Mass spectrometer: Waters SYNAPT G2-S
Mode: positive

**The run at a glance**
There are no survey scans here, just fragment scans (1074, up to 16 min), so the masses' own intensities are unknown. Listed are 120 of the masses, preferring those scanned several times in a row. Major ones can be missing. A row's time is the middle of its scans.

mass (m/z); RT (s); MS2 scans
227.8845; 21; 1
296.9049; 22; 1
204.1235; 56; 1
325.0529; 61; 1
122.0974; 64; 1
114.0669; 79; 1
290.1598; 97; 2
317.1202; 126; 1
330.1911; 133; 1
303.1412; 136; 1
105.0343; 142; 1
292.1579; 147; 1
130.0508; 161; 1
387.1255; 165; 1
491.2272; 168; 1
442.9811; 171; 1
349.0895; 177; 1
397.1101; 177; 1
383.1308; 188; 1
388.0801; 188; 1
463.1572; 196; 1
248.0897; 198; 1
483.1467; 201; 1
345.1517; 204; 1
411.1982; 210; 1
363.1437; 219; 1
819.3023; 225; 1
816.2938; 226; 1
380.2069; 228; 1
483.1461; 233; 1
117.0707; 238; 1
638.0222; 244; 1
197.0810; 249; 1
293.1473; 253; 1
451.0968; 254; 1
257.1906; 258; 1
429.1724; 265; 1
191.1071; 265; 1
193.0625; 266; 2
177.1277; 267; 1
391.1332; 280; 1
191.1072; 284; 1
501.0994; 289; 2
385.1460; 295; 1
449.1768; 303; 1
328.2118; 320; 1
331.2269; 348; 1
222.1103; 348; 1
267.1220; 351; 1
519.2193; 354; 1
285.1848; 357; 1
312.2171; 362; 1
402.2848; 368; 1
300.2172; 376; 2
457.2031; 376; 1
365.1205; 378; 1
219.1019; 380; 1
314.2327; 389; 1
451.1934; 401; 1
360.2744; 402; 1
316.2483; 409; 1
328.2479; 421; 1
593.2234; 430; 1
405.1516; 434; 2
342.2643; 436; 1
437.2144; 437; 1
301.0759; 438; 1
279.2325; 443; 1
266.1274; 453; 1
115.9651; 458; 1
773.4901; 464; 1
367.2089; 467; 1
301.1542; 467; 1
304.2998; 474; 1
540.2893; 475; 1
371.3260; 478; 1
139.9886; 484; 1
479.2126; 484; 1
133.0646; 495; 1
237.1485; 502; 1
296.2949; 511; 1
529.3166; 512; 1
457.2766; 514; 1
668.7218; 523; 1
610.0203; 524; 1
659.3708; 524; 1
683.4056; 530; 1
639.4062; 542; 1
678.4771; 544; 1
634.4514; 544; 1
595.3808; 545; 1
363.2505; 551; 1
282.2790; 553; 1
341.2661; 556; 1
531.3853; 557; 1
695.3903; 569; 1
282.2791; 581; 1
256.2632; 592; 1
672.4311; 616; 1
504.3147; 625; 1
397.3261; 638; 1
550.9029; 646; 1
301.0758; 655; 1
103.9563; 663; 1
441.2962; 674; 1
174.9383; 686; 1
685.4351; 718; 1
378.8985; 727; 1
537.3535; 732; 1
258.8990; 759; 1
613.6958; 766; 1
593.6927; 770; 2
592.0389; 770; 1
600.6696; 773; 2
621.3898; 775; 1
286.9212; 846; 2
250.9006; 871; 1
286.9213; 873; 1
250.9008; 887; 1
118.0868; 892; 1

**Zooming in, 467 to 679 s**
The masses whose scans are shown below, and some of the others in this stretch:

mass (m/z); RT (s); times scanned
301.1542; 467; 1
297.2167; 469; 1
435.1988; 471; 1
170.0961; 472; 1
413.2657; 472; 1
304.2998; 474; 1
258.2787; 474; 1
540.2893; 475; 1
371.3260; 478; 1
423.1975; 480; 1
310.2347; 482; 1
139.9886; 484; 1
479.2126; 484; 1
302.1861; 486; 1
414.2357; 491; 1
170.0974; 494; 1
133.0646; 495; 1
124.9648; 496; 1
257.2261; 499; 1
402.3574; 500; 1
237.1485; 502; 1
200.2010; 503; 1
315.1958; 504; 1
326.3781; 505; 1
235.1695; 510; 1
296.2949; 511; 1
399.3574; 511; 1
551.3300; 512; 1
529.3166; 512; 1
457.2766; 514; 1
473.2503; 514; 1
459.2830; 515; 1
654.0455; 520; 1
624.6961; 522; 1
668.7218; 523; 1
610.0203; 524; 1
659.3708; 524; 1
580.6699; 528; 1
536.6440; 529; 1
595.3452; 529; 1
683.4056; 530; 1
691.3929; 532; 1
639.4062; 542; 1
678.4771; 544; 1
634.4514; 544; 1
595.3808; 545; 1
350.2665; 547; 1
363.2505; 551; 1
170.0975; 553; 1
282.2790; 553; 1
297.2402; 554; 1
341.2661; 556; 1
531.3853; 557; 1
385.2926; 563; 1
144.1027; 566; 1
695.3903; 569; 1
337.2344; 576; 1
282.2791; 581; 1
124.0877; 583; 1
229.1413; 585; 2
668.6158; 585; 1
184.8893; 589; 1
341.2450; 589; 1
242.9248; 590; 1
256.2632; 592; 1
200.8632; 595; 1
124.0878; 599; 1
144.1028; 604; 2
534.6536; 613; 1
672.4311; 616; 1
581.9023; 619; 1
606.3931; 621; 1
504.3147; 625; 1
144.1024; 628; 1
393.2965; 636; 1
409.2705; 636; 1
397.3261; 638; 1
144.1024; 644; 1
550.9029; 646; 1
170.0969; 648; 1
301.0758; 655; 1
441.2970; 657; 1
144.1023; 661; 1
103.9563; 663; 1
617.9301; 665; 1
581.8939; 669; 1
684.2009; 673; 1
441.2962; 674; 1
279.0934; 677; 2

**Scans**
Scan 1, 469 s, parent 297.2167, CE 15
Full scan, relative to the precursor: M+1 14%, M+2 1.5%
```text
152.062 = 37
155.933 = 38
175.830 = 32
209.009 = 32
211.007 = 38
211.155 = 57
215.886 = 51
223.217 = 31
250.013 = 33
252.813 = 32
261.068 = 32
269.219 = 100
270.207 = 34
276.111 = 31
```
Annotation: Mass differences fit HCN to 270.207, C2H2O3 to 223.217. Formula: undetermined. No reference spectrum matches.

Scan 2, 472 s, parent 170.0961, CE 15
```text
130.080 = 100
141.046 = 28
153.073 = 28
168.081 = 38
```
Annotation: Tentative composition C12H12N+. This scan alone may not settle the call. Some main peaks are unassigned, so the spectrum may be mixed. The spectrum may be mixed.

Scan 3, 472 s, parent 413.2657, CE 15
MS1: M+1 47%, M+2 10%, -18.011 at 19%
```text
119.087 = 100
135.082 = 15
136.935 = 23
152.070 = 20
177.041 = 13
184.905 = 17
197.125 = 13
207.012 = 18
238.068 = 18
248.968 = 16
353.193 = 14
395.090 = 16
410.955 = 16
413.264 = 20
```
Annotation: Tentative composition C24H38NaO4+. This spectrum alone may not be enough to confirm it. Some main peaks are unassigned, so the spectrum may be mixed.

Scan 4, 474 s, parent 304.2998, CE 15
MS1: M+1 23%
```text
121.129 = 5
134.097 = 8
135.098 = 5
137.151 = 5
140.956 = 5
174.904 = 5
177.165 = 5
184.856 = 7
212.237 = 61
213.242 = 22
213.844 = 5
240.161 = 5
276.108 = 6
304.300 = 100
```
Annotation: Assigned product ions: 212.237 C14H30N+, 177.165 C13H21+, 134.097 C9H12N+. [M]+ of C21H38N; a weak lead is Benzododecinium, CCCCCCCCCCCC[N+](C)(C)Cc1ccccc1 or something close to it.

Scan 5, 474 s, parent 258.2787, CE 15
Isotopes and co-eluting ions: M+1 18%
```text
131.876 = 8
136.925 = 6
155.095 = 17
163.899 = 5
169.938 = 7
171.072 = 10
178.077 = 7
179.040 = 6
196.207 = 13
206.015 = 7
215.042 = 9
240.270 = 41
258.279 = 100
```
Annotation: Mass differences fit H2O to 240.270. Tentative composition C16H36NO+.

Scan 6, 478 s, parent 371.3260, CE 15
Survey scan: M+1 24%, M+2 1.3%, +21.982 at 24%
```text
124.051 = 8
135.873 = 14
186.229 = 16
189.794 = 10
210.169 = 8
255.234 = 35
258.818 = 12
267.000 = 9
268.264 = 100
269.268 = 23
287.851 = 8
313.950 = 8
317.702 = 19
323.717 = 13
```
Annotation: Tentative composition C21H43N2O3+.

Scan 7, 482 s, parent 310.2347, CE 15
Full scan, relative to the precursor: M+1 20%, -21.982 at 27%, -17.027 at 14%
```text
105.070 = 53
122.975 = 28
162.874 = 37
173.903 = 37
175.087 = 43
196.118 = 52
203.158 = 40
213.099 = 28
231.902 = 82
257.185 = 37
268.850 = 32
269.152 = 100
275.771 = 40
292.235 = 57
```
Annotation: Tentative composition C16H33NNaO3+. Another ion of the same compound would help confirm this. Some main peaks are unassigned, so the spectrum may be mixed.

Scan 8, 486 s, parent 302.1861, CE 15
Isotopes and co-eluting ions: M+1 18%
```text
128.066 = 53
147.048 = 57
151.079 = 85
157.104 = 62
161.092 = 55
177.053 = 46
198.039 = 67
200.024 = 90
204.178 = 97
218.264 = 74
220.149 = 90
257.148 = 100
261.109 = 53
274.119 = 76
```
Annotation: The ion is C17H24N3O2+. This scan alone may not settle the call. Some main peaks are unassigned, so the spectrum may be mixed.

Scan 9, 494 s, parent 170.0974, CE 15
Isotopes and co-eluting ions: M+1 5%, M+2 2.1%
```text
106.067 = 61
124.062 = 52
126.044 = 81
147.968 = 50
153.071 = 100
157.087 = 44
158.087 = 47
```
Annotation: Mass differences fit NH3 to 153.071. Tentative composition C12H12N+. This scan alone may not settle the call.

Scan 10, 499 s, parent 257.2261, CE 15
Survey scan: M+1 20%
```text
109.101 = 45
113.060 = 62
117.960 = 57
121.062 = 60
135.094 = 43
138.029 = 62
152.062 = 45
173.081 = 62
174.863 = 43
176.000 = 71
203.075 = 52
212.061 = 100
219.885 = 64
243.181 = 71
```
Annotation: Tentative composition C19H29+. This scan alone may not settle the call. Some main peaks are unassigned, so the spectrum may be mixed.

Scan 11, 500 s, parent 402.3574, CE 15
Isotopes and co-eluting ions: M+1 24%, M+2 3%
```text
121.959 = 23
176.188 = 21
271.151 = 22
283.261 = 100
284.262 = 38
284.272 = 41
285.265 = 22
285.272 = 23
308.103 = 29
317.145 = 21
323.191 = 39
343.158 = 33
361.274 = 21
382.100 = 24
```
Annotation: The ion is C23H48NO4+. This scan alone may not settle the call. Some main peaks are unassigned, so the spectrum may be mixed.

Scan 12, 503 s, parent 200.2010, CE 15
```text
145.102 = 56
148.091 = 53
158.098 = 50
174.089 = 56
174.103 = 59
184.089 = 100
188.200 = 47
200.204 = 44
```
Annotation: Tentative composition C12H26NO+. This scan alone may not settle the call. Some main peaks are unassigned, so the spectrum may be mixed. The spectrum may be mixed.

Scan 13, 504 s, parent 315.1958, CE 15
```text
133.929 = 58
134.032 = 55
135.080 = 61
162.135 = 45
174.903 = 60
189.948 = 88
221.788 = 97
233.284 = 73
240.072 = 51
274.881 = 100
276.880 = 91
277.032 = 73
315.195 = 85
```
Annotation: The ion is C20H27O3+. This scan alone may not settle the call. Some main peaks are unassigned, so the spectrum may be mixed. The spectrum may be mixed.

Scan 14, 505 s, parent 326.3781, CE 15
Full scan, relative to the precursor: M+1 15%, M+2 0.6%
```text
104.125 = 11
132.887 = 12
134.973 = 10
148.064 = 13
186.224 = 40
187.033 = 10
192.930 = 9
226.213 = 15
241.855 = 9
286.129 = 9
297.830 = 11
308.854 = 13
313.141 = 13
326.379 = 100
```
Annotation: Tentative composition C22H48N+. Some main peaks are unassigned, so the spectrum may be mixed.

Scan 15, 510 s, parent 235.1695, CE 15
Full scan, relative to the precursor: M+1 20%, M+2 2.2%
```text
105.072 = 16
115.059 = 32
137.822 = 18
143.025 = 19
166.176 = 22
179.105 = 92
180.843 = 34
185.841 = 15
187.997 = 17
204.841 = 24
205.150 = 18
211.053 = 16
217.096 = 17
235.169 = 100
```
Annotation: Tentative composition C15H23O2+. Some main peaks are unassigned, so the spectrum may be mixed.

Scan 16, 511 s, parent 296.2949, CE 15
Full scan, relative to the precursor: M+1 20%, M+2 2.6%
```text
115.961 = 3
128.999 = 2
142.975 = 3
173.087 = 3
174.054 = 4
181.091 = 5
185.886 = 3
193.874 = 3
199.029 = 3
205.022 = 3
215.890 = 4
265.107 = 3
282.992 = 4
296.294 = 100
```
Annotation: Tentative composition C19H38NO+. Possibly formed in the source.

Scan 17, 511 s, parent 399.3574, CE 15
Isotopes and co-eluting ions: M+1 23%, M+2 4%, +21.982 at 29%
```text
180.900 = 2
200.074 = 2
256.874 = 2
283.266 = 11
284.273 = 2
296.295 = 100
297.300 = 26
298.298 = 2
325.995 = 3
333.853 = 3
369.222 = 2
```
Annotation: Likely pendecamaine, CCCCCCCCCCCCCCCC(=O)NCCC[N+](C)(C)CC(=O)[O-] or a close isomer (C23H46N2O3, [M+H]+). Class: Carboxylic acids and derivatives.

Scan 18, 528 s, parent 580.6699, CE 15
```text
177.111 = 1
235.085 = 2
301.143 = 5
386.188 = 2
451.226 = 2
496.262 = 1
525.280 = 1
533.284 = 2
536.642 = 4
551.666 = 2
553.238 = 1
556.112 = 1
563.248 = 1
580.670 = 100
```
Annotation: Likely multiply charged ion. Another ion of the same compound would help confirm this. The spectrum may be mixed.

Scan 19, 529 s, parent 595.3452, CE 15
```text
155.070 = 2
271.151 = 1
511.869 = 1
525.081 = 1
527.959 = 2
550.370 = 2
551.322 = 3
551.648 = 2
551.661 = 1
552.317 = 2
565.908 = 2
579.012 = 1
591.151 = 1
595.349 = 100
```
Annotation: Likely multiply charged ion. Another ion of the same compound would help confirm this. The spectrum may be mixed.

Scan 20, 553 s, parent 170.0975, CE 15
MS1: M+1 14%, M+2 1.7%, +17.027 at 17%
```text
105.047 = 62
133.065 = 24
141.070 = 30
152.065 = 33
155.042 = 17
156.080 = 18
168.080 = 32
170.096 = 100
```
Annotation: The ion is C12H12N+. This scan alone may not settle the call.

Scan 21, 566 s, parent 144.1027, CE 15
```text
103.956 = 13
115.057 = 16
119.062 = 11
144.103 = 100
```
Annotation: Tentative composition C7H14NO2+. This scan alone may not settle the call. The spectrum may be mixed.

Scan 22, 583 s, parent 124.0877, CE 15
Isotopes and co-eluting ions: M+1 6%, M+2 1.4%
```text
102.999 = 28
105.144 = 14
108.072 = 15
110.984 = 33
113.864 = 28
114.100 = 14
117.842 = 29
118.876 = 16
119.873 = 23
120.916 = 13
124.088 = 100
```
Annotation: Tentative composition C6H10N3+. This scan alone may not settle the call. Some main peaks are unassigned, so the spectrum may be mixed.

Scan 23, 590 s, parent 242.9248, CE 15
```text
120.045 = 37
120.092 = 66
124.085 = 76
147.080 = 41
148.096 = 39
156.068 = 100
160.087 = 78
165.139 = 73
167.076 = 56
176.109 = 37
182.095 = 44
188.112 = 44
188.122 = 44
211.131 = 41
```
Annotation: Formula: undetermined. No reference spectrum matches. The spectrum may be mixed.

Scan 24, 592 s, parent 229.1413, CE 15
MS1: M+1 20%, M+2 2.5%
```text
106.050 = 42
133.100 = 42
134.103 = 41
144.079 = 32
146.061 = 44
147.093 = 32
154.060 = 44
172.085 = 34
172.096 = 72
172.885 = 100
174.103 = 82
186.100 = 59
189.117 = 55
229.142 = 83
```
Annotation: Formula: undetermined. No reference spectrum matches.

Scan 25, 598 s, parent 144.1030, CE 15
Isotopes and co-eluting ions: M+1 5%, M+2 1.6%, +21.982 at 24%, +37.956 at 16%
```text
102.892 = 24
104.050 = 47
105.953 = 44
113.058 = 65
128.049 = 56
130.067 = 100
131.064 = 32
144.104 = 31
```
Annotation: Tentative composition C7H14NO2+. This scan alone may not settle the call. Some main peaks are unassigned, so the spectrum may be mixed.

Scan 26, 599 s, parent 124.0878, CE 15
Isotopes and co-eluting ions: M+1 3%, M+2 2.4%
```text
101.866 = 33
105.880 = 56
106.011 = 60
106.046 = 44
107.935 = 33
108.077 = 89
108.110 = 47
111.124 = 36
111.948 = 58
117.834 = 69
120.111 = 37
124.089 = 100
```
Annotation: The ion is C6H10N3+. This scan alone may not settle the call. Some main peaks are unassigned, so the spectrum may be mixed.

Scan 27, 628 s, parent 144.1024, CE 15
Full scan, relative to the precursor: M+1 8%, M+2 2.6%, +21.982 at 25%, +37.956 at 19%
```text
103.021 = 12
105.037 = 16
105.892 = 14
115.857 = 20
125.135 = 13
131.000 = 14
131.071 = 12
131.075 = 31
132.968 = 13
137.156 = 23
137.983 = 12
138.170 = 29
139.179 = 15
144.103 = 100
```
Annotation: Tentative composition C7H14NO2+. This scan alone may not settle the call. Some main peaks are unassigned, so the spectrum may be mixed.

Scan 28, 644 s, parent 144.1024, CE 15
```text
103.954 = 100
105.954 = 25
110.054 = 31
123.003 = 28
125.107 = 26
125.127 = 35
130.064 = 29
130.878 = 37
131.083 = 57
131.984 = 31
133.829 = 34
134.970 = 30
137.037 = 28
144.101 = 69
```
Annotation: Tentative composition C7H14NO2+. This scan alone may not settle the call. Some main peaks are unassigned, so the spectrum may be mixed. The spectrum may be mixed.

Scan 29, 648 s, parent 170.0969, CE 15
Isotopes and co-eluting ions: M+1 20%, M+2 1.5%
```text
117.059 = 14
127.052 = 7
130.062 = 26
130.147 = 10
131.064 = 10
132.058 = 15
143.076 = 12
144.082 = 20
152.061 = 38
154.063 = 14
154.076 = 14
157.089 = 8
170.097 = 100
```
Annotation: The ion is C12H12N+. This scan alone may not settle the call.

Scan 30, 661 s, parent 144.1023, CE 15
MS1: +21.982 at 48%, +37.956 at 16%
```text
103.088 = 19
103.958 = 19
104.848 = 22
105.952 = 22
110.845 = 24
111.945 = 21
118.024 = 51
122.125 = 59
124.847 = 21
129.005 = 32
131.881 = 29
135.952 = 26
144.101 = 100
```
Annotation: Tentative composition C7H14NO2+. This scan alone may not settle the call. Some main peaks are unassigned, so the spectrum may be mixed.

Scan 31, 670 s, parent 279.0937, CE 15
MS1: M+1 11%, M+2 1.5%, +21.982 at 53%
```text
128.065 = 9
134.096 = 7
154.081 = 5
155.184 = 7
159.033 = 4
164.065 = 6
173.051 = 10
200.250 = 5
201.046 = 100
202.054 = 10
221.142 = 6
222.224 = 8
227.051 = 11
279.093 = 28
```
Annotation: Mass differences fit C6H6 to 201.046. [M+H]+ of C18H15OP; best candidate, uncertain: Triphenylphosphine oxide, O=P(c1ccccc1)(c1ccccc1)c1ccccc1.
Ranked candidates for C18H15OP [M+H]+:
- Triphenylphosphine oxide, O=P(c1ccccc1)(c1ccccc1)c1ccccc1: 0.62
- none of these: 0.38

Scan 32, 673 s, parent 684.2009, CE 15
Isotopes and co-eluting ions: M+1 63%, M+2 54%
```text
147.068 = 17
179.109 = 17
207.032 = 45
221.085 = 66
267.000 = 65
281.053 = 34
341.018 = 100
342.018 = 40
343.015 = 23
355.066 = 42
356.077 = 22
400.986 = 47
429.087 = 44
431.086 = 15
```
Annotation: Likely siloxane background ion.

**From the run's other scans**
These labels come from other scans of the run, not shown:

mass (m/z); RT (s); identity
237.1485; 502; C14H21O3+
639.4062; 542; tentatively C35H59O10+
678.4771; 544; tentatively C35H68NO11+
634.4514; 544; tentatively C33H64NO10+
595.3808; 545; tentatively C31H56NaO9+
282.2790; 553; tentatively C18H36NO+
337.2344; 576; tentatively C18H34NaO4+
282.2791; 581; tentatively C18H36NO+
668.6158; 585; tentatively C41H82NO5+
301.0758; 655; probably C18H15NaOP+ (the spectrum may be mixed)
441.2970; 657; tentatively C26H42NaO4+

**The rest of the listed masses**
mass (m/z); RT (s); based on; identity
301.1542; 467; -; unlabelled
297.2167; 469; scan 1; unlabelled
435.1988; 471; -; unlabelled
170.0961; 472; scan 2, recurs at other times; tentatively C12H12N+ (the spectrum may be mixed) (perhaps background, or a peak's tail)
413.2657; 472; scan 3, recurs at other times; tentatively C24H38NaO4+ (the spectrum may be mixed) (perhaps background, or a peak's tail)
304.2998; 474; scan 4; tentatively Benzododecinium or an isomer, C21H38N [M]+, usually a lab contaminant
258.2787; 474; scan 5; tentatively C16H36NO+
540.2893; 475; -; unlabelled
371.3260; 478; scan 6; tentatively C21H43N2O3+
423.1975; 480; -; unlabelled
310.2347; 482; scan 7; tentatively C16H33NNaO3+ (the spectrum may be mixed)
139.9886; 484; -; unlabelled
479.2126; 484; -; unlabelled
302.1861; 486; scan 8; probably C17H24N3O2+ (the spectrum may be mixed)
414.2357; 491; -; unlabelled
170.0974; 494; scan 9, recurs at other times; tentatively C12H12N+ (perhaps background, or a peak's tail)
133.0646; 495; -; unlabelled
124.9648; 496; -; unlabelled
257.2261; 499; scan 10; tentatively C19H29+ (the spectrum may be mixed)
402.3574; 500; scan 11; probably C23H48NO4+ (the spectrum may be mixed)
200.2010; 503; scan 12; tentatively C12H26NO+ (the spectrum may be mixed)
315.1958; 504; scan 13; probably C20H27O3+ (the spectrum may be mixed)
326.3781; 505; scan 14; tentatively C22H48N+ (the spectrum may be mixed)
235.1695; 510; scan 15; tentatively C15H23O2+ (the spectrum may be mixed)
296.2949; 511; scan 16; tentatively C19H38NO+
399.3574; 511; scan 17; likely pendecamaine or an isomer, C23H46N2O3 [M+H]+, usually a lab contaminant
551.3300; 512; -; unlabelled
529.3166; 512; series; probably an ethoxylated polymer, in a series with steps of C2H4O
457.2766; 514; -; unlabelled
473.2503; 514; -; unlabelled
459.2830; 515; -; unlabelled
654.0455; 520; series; probably an ethoxylated polymer, in a series with steps of C2H4O
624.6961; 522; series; probably an ethoxylated polymer, in a series with steps of C2H4O
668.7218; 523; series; probably an ethoxylated polymer, in a series with steps of C2H4O
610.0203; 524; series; probably an ethoxylated polymer, in a series with steps of C2H4O
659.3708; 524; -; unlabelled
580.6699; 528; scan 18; probably a multiply charged ion, in a PEG-type series, so probably a contaminant
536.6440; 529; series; probably an ethoxylated polymer, in a series with steps of C2H4O
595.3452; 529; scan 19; probably a multiply charged ion, in a PEG-type series, so probably a contaminant
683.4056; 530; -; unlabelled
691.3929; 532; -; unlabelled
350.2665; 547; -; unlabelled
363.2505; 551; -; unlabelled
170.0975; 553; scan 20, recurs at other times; probably C12H12N+ (perhaps background, or a peak's tail)
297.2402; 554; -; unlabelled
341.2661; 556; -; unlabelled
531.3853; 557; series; probably an ethoxylated polymer, in a series with steps of C2H4O
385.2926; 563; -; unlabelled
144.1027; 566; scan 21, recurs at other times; tentatively C7H14NO2+ (the spectrum may be mixed) (perhaps background, or a peak's tail)
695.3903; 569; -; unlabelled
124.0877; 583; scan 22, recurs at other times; tentatively C6H10N3+ (the spectrum may be mixed) (perhaps background, or a peak's tail)
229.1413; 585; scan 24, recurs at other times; unlabelled (perhaps background, or a peak's tail)
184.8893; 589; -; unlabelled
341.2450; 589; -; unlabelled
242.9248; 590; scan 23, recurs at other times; unlabelled (perhaps background, or a peak's tail)
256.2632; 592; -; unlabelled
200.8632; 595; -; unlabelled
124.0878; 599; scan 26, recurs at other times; probably C6H10N3+ (the spectrum may be mixed) (perhaps background, or a peak's tail)
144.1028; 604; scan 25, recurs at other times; tentatively C7H14NO2+ (the spectrum may be mixed) (perhaps background, or a peak's tail)
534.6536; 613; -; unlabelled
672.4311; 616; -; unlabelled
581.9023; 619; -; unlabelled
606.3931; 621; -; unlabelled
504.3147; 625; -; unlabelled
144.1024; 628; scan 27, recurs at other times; tentatively C7H14NO2+ (the spectrum may be mixed) (perhaps background, or a peak's tail)
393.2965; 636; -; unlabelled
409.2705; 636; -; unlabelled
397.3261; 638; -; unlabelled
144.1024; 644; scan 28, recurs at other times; tentatively C7H14NO2+ (the spectrum may be mixed) (perhaps background, or a peak's tail)
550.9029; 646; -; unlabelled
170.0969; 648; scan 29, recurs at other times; probably C12H12N+ (perhaps background, or a peak's tail)
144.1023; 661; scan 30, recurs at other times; tentatively C7H14NO2+ (the spectrum may be mixed) (perhaps background, or a peak's tail)
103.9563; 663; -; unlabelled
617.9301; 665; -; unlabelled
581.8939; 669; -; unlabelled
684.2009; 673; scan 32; probably a siloxane background ion
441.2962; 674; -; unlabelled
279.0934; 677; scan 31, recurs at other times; tentatively Triphenylphosphine oxide, C18H15OP [M+H]+, usually a lab contaminant (perhaps background, or a peak's tail)